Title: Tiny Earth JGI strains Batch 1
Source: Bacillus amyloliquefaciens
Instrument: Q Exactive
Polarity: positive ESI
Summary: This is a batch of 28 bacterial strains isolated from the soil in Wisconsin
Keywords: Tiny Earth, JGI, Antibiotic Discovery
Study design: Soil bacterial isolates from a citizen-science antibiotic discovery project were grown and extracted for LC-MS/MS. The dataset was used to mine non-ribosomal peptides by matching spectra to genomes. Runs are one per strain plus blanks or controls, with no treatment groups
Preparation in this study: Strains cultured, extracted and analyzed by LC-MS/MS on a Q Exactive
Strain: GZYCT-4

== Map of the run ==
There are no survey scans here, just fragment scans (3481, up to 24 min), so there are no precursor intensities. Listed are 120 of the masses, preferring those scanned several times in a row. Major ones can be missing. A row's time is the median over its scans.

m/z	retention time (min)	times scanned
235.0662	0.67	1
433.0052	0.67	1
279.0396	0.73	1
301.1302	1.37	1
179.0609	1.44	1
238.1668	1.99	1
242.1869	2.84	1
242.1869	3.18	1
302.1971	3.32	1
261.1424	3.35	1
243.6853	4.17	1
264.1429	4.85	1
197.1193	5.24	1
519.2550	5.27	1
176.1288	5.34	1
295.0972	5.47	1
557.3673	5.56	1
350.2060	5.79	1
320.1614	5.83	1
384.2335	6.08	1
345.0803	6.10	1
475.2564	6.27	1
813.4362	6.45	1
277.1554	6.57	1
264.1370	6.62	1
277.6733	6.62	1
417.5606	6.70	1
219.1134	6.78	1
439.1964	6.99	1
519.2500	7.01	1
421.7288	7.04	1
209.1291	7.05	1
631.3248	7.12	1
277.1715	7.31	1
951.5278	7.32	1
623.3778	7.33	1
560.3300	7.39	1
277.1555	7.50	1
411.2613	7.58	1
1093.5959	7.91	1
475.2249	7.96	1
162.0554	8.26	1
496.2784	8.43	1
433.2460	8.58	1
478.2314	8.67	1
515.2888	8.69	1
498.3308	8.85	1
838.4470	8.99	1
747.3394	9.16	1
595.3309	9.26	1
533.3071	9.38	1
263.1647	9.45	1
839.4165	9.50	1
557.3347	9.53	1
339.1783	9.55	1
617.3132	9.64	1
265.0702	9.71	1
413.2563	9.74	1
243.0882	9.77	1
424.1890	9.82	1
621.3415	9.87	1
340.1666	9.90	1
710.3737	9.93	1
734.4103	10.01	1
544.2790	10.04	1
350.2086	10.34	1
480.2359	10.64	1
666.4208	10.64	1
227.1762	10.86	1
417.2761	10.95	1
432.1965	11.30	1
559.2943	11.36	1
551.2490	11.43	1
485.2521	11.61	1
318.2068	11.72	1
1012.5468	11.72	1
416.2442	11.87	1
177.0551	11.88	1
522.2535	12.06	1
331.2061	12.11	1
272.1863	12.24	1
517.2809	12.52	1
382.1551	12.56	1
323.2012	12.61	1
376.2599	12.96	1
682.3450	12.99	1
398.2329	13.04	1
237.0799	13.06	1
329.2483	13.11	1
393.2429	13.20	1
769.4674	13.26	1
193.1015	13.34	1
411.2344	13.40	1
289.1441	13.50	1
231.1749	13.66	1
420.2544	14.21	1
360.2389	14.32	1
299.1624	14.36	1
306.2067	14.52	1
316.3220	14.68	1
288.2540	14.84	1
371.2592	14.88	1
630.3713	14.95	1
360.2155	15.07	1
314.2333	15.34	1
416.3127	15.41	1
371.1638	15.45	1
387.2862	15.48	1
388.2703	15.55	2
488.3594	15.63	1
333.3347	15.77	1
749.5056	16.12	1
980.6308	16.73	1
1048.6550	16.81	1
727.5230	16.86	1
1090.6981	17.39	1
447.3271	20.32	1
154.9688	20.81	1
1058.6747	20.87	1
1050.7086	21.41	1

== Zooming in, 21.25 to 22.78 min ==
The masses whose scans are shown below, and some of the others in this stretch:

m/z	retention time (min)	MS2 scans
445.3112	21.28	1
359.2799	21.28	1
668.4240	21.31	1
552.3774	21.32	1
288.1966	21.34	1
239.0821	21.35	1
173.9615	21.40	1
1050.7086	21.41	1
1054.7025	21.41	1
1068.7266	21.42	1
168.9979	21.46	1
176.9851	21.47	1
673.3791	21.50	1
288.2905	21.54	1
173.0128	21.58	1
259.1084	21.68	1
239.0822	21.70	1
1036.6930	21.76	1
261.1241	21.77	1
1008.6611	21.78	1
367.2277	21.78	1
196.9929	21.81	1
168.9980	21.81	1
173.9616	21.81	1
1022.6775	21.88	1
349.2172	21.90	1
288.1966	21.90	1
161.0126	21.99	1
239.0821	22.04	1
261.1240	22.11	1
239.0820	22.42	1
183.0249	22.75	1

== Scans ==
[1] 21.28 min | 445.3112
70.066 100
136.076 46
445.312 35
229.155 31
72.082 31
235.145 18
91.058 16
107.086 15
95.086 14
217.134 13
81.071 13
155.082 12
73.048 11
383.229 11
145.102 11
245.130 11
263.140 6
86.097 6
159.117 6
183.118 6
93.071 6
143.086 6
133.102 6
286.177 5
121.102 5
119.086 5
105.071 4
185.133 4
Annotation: Fragments with one fitting formula: 159.117 C12H15+, 155.082 C7H11N2O2+, 145.102 C11H13+, 143.086 C11H11+, 136.076 C8H10NO+, 133.102 C10H13+, 121.102 C9H13+, 107.086 C8H11+, 95.086 C7H11+, 93.071 C7H9+, 81.071 C6H9+. No formula scored well. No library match.

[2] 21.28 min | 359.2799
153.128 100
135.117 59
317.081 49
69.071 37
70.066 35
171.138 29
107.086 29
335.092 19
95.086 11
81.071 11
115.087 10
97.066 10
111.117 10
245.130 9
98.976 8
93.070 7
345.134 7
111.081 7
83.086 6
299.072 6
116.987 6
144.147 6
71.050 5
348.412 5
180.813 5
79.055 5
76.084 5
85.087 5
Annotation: Fragments with one fitting formula: 171.138 C10H19O2+, 153.128 C10H17O+, 135.117 C10H15+, 115.087 C5H11N2O+, 111.117 C8H15+, 111.081 C7H11O+, 107.086 C8H11+, 97.066 C6H9O+, 95.086 C7H11+, 93.070 C7H9+. No formula scored well. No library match.

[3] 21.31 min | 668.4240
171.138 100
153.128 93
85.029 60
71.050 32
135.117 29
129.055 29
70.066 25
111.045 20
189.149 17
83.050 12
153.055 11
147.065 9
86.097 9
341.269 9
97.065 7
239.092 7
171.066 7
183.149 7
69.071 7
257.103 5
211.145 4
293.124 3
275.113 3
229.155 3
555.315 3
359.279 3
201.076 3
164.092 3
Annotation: Ion formula C32H62NO13+; adduct and structure open. Confidence 1.00.
Peaks:
  257.103 = C12H17O6+
  239.092 = C12H15O5+
  189.149 = C10H21O3+
  171.138 = C10H19O2+
  171.066 = C8H11O4+
  153.128 = C10H17O+
  153.055 = C8H9O3+
  147.065 = C6H11O4+
  135.117 = C10H15+
  129.055 = C6H9O3+
  111.045 = C6H7O2+
  97.065 = C6H9O+
  85.029 = C4H5O2+
  83.050 = C5H7O+
  71.050 = C4H7O+
  69.071 = C5H9+

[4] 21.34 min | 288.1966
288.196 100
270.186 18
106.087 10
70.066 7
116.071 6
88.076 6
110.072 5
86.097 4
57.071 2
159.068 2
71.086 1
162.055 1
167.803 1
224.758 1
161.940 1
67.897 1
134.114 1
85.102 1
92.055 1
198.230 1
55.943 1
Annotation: Ion formula C18H26NO2+; adduct and structure open. Confidence 0.99.
Peaks:
  288.196 = C18H26NO2+ (precursor)
  270.186 = C18H24NO+ (loss of H2O)
  162.055 = C9H8NO2+ (loss of C9H18)
  116.071 = C5H10NO2+ (loss of C13H16)
  106.087 = C4H12NO2+ (loss of C14H14)
  88.076 = C4H10NO+
  86.097 = C5H12N+
  85.102 = C6H13+
  71.086 = C5H11+
  70.066 = C4H8N+
  57.071 = C4H9+

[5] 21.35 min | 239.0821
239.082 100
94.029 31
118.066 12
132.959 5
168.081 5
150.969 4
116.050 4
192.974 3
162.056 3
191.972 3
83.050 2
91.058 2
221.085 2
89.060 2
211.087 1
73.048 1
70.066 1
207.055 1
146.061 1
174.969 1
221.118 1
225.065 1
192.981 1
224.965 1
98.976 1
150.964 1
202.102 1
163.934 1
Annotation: Likely formula C14H10N2O2 ([M+H]+, ion C14H11N2O2+). Confidence 0.91.
Structure candidates for C14H10N2O2 [M+H]+, most likely first:
  3-benzylpyrrolo[1,2-a]pyrazine-1,4-dione, O=C1N=C(Cc2ccccc2)C(=O)n2cccc21 (16%)
  something else (84%)
Peaks:
  239.082 = C14H11N2O2+ (precursor)
  211.087 = C13H11N2O+ (loss of CO)
  168.081 = C12H10N+ (loss of C2HNO2)
  162.056 = C9H8NO2+ (loss of C5H3N)
  118.066 = C8H8N+ (loss of C6H3NO2)
  116.050 = C8H6N+ (loss of C6H5NO2)
  94.029 = C5H4NO+ (loss of C9H7NO)

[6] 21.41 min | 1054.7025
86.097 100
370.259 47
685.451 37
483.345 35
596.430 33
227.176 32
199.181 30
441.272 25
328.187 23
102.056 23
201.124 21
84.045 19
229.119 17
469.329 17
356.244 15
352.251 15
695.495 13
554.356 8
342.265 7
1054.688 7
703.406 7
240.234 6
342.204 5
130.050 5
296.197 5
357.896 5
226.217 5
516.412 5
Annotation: [M+H]+ of C53H95N7O14; a weak lead is CCC(C)CCCCCCCCC(O)CC(=O)NC(CCC(=O)O)C(=O)NC(CC(C)C)C(=O)NC(CC(C)C)C(=O)NC(C(=O)NC(CC(=O)O)C(=O)NC(CC(C)C)C(=O)NC(CC(C)C)C(=O)O)C(C)C or something close to it. Confidence 0.52.
Structure candidates for C53H95N7O14 [M+H]+, most likely first:
  CCC(C)CCCCCCCCC(O)CC(=O)NC(CCC(=O)O)C(=O)NC(CC(C)C)C(=O)NC(CC(C)C)C(=O)NC(C(=O)NC(CC(=O)O)C(=O)NC(CC(C)C)C(=O)NC(CC(C)C)C(=O)O)C(C)C (9%)
  CC(C)CCCCCCCCCC(O)CC(=O)NC(CCC(=O)O)C(=O)NC(CC(C)C)C(=O)NC(CC(C)C)C(=O)NC(C(=O)NC(CC(=O)O)C(=O)NC(CC(C)C)C(=O)NC(CC(C)C)C(=O)O)C(C)C (9%)
  Gageostatin B, CCC(C)CC(C)CCCCCC(O)CC(=O)NC(CCC(=O)O)C(=O)NC(CC(C)C)C(=O)NC(CC(C)C)C(=O)NC(C(=O)NC(CC(=O)O)C(=O)NC(CC(C)C)C(=O)NC(CC(C)C)C(=O)O)C(C)C (5%)
  something else (77%)
Peaks:
  370.259 = C18H34N4O4+•
  356.244 = C19H34NO5+
  342.265 = C19H36NO4+
  342.204 = C16H28N3O5+
  328.187 = C15H26N3O5+
  296.197 = C15H26N3O3+
  240.234 = C15H30NO+
  229.119 = C10H17N2O4+
  227.176 = C12H23N2O2+
  226.217 = C14H28NO+
  201.124 = C9H17N2O3+
  199.181 = C11H23N2O+
  130.050 = C5H8NO3+
  102.056 = C4H8NO2+
  86.097 = C5H12N+
  84.045 = C4H6NO+

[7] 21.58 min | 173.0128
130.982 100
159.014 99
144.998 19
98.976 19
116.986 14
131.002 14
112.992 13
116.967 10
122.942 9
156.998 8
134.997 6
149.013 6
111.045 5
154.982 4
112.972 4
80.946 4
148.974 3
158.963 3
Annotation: Precursor loses C2H2O to 131.002, C2H4O2 to 112.992. No formula scored well. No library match.

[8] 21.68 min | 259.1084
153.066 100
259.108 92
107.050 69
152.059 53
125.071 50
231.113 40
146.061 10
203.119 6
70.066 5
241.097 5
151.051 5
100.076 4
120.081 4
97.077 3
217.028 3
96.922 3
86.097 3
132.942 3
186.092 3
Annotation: Likely formula C14H14N2O3 ([M+H]+, ion C14H15N2O3+). Confidence 0.96. Class: Carboxylic acids and derivatives.
Structure candidates for C14H14N2O3 [M+H]+, most likely first:
  O=C1NC(Cc2ccc(O)cc2)C(=O)N2CCC=C12 (57%)
  something else (43%)
Peaks:
  259.108 = C14H15N2O3+ (precursor)
  241.097 = C14H13N2O2+ (loss of H2O)
  231.113 = C13H15N2O2+ (loss of CO)
  203.119 = C12H15N2O+ (loss of C2O2)
  153.066 = C7H9N2O2+ (loss of C7H6O)
  152.059 = C7H8N2O2+•
  151.051 = C7H7N2O2+ (loss of C7H8O)
  146.061 = C9H8NO+ (loss of C5H7NO2)
  125.071 = C6H9N2O+ (loss of C8H6O2)
  120.081 = C8H10N+ (loss of C6H5NO3)
  107.050 = C7H7O+ (loss of C7H8N2O2)
  100.076 = C5H10NO+ (loss of C9H5NO2)
  70.066 = C4H8N+ (loss of C10H7NO3)

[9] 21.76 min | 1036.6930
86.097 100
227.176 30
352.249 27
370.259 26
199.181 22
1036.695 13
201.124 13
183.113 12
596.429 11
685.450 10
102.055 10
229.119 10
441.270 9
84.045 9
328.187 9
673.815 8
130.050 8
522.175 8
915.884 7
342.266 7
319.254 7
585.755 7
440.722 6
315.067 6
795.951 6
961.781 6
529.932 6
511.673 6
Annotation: Likely formula C53H93N7O13 ([M+H]+, ion C53H94N7O13+). Confidence 0.96.
Peaks:
  1036.695 = C53H94N7O13+ (precursor)
  685.450 = C32H65N2O13+
  370.259 = C18H34N4O4+•
  352.249 = C20H34NO4+
  328.187 = C15H26N3O5+
  229.119 = C10H17N2O4+
  227.176 = C12H23N2O2+
  201.124 = C9H17N2O3+
  199.181 = C11H23N2O+
  183.113 = C9H15N2O2+
  130.050 = C5H8NO3+
  102.055 = C4H8NO2+
  86.097 = C5H12N+
  84.045 = C4H6NO+

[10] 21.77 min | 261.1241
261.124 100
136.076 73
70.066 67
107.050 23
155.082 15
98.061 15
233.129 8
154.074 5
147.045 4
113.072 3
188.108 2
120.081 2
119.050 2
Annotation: Level 2: cyclo(tyrosyl-prolyl) | C14H16N2O3 | [M+H]+ | O=C1C(Cc2ccc(O)cc2)N=C(O)C2CCCN12. (Organic acids and derivatives > Carboxylic acids and derivatives).
Peaks:
  261.124 = C14H17N2O3+ (precursor)
  233.129 = C13H17N2O2+ (loss of CO)
  188.108 = C12H14NO+ (loss of C2H3NO2)
  155.082 = C7H11N2O2+ (*C1N=C(O)C2CCCN2C1=O)
  147.045 = C9H7O2+ (loss of C5H10N2O)
  136.076 = C8H10NO+ tyrosine immonium
  119.050 = C8H7O+ (loss of C6H10N2O2)
  113.072 = C5H9N2O+ (loss of C9H8O2)
  107.050 = C7H7O+ hydroxybenzyl
  98.061 = C5H8NO+ (loss of C9H9NO2)
  70.066 = C4H8N+ pyrrolinium (proline/pyrrolidine immonium)

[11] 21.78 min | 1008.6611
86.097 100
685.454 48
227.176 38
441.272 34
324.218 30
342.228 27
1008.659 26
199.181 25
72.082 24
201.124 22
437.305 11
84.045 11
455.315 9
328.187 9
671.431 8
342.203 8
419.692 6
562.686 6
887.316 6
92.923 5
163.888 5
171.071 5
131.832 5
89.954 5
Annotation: Likely formula C51H89N7O13 ([M+H]+, ion C51H90N7O13+). Confidence 0.92. Class: Peptidomimetics.
Peaks:
  1008.659 = C51H90N7O13+ (precursor)
  671.431 = C38H59N2O8+
  455.315 = C25H39N6O2+
  342.228 = C18H32NO5+
  342.203 = C16H28N3O5+
  324.218 = C18H30NO4+
  227.176 = C12H23N2O2+
  201.124 = C9H17N2O3+
  199.181 = C11H23N2O+
  86.097 = C5H12N+
  84.045 = C4H6NO+
  72.082 = C4H10N+

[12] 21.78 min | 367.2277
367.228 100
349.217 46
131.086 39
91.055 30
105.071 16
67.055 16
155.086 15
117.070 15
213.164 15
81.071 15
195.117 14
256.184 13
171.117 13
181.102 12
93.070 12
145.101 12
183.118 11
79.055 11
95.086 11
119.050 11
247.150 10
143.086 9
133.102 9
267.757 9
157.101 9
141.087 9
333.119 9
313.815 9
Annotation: Ion formula C24H31O3+; adduct and structure open. Confidence 1.00.
Peaks:
  367.228 = C24H31O3+ (precursor)
  349.217 = C24H29O2+ (loss of H2O)
  256.184 = C18H24O+•
  247.150 = C19H19+ (loss of C5H12O3)
  213.164 = C16H21+ (loss of C8H10O3)
  195.117 = C15H15+ (loss of C9H16O3)
  183.118 = C14H15+ (loss of C10H16O3)
  181.102 = C14H13+ (loss of C10H18O3)
  171.117 = C13H15+ (loss of C11H16O3)
  157.101 = C12H13+
  155.086 = C12H11+
  145.101 = C11H13+
  143.086 = C11H11+
  133.102 = C10H13+
  131.086 = C10H11+
  119.050 = C8H7O+
  117.070 = C9H9+
  105.071 = C8H9+
  95.086 = C7H11+
  93.070 = C7H9+
  91.055 = C7H7+
  81.071 = C6H9+
  79.055 = C6H7+
  67.055 = C5H7+

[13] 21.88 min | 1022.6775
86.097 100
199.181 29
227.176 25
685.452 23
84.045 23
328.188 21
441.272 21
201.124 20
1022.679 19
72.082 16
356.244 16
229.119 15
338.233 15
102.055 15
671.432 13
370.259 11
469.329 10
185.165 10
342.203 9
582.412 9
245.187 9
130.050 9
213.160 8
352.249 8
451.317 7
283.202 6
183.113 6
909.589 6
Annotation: Likely formula C52H91N7O13 ([M+H]+, ion C52H92N7O13+). Confidence 0.93. Class: Peptidomimetics.
Peaks:
  1022.679 = C52H92N7O13+ (precursor)
  582.412 = C31H56N3O7+
  469.329 = C25H45N2O6+
  451.317 = C25H43N2O5+
  370.259 = C18H34N4O4+•
  356.244 = C19H34NO5+
  352.249 = C20H34NO4+
  342.203 = C16H28N3O5+
  328.188 = C15H26N3O5+
  245.187 = C12H25N2O3+
  229.119 = C10H17N2O4+
  227.176 = C12H23N2O2+
  213.160 = C11H21N2O2+
  201.124 = C9H17N2O3+
  199.181 = C11H23N2O+
  185.165 = C10H21N2O+
  183.113 = C9H15N2O2+
  130.050 = C5H8NO3+
  102.055 = C4H8NO2+
  86.097 = C5H12N+
  84.045 = C4H6NO+
  72.082 = C4H10N+

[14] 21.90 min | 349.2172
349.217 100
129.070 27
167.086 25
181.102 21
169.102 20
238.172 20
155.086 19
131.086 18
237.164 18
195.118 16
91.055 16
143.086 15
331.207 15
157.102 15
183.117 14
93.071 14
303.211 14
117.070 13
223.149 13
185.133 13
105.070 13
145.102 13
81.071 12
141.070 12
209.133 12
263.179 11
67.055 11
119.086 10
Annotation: Ion formula C24H29O2+; adduct and structure open. Confidence 0.99.
Peaks:
  349.217 = C24H29O2+ (precursor)
  331.207 = C24H27O+ (loss of H2O)
  238.172 = C18H22+•
  237.164 = C18H21+ (loss of C6H8O2)
  223.149 = C17H19+ (loss of C7H10O2)
  209.133 = C16H17+ (loss of C8H12O2)
  195.118 = C15H15+ (loss of C9H14O2)
  185.133 = C14H17+ (loss of C10H12O2)
  183.117 = C14H15+ (loss of C10H14O2)
  181.102 = C14H13+ (loss of C10H16O2)
  169.102 = C13H13+ (loss of C11H16O2)
  167.086 = C13H11+ (loss of C11H18O2)
  157.102 = C12H13+ (loss of C12H16O2)
  155.086 = C12H11+ (loss of C12H18O2)
  145.102 = C11H13+
  143.086 = C11H11+
  141.070 = C11H9+
  131.086 = C10H11+
  129.070 = C10H9+
  119.086 = C9H11+
  117.070 = C9H9+
  105.070 = C8H9+
  93.071 = C7H9+
  91.055 = C7H7+
  81.071 = C6H9+
  67.055 = C5H7+

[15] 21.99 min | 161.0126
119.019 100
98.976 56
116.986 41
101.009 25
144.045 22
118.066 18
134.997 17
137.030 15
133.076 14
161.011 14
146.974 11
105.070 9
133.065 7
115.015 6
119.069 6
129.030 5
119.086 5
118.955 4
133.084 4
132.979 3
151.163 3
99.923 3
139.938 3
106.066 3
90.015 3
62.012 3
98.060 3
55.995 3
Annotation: Likely magnesium adduct ion: MgC4H9O3S+. Confidence 0.77.

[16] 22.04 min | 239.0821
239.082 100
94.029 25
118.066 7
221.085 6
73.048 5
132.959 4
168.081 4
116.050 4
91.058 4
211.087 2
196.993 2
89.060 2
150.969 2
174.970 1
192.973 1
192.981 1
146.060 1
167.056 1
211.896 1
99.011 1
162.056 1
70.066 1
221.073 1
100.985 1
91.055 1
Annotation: Likely formula C14H10N2O2 ([M+H]+, ion C14H11N2O2+). Confidence 0.94.
Structure candidates for C14H10N2O2 [M+H]+, most likely first:
  3-benzylpyrrolo[1,2-a]pyrazine-1,4-dione, O=C1N=C(Cc2ccccc2)C(=O)n2cccc21 (17%)
  something else (83%)
Peaks:
  239.082 = C14H11N2O2+ (precursor)
  211.087 = C13H11N2O+ (loss of CO)
  168.081 = C12H10N+ (loss of C2HNO2)
  146.060 = C9H8NO+ (loss of C5H3NO)
  118.066 = C8H8N+ (loss of C6H3NO2)
  116.050 = C8H6N+ (loss of C6H5NO2)
  94.029 = C5H4NO+ (loss of C9H7NO)

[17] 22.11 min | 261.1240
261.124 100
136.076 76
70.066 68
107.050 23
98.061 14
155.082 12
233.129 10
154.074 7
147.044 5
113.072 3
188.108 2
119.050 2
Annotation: Putatively cyclo(tyrosyl-prolyl) (C14H16N2O3, [M+H]+): O=C1C(Cc2ccc(O)cc2)N=C(O)C2CCCN12. Class: Organic acids and derivatives > Carboxylic acids and derivatives.
Peaks:
  261.124 = C14H17N2O3+ (precursor)
  233.129 = C13H17N2O2+ (loss of CO)
  188.108 = C12H14NO+ (loss of C2H3NO2)
  155.082 = C7H11N2O2+ (*C1N=C(O)C2CCCN2C1=O)
  147.044 = C9H7O2+ (loss of C5H10N2O)
  136.076 = C8H10NO+ tyrosine immonium
  119.050 = C8H7O+ (loss of C6H10N2O2)
  113.072 = C5H9N2O+ (loss of C9H8O2)
  107.050 = C7H7O+ hydroxybenzyl
  98.061 = C5H8NO+ (loss of C9H9NO2)
  70.066 = C4H8N+ pyrrolinium (proline/pyrrolidine immonium)

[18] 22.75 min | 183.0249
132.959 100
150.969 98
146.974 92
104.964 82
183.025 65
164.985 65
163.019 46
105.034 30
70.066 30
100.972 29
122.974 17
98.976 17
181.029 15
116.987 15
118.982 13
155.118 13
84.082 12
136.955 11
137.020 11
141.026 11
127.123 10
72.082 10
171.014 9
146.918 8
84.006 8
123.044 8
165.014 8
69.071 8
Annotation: Precursor loses HF to 163.019, CH2O2 to 137.020. No formula scored well. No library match.

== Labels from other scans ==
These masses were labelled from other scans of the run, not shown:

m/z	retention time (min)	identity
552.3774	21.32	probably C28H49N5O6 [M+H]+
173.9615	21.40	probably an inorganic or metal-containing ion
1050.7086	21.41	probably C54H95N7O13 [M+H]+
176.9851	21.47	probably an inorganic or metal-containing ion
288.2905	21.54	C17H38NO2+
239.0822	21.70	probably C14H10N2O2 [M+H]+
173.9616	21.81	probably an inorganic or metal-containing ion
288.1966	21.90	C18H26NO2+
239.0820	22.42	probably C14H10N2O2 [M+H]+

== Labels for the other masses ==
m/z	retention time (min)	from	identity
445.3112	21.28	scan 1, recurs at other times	not assigned (perhaps background, or a peak's tail)
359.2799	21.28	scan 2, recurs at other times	not assigned (perhaps background, or a peak's tail)
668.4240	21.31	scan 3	C32H62NO13+
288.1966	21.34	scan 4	C18H26NO2+
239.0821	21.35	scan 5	probably C14H10N2O2 [M+H]+
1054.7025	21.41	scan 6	tentatively CCC(C)CCCCCCCCC(O)CC(=O)NC(CCC(=O)O)C(=O)NC(CC(C)C)C(=O)NC(CC(C)C)C(=O)NC(C(=O)NC(CC(=O)O)C(=O)NC(CC(C)C)C(=O)NC(CC(C)C)C(=O)O)C(C)C or an isomer, C53H95N7O14 [M+H]+
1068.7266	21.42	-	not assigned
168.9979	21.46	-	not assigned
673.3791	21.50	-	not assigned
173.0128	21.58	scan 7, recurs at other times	not assigned (perhaps background, or a peak's tail)
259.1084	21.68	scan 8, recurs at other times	probably C14H14N2O3 [M+H]+ (perhaps background, or a peak's tail)
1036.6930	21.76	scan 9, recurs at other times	probably C53H93N7O13 [M+H]+ (perhaps background, or a peak's tail)
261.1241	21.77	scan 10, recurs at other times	putatively cyclo(tyrosyl-prolyl), C14H16N2O3 [M+H]+ (perhaps background, or a peak's tail)
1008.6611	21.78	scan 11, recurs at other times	probably C51H89N7O13 [M+H]+ (perhaps background, or a peak's tail)
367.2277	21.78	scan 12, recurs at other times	C24H31O3+ (perhaps background, or a peak's tail)
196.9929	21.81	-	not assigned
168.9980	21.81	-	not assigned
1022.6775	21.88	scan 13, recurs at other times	probably C52H91N7O13 [M+H]+ (perhaps background, or a peak's tail)
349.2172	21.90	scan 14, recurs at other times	C24H29O2+ (perhaps background, or a peak's tail)
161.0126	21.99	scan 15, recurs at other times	probably a magnesium adduct ion (perhaps background, or a peak's tail)
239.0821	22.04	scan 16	probably C14H10N2O2 [M+H]+
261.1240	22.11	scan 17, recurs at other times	putatively cyclo(tyrosyl-prolyl), C14H16N2O3 [M+H]+ (perhaps background, or a peak's tail)
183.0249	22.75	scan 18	not assigned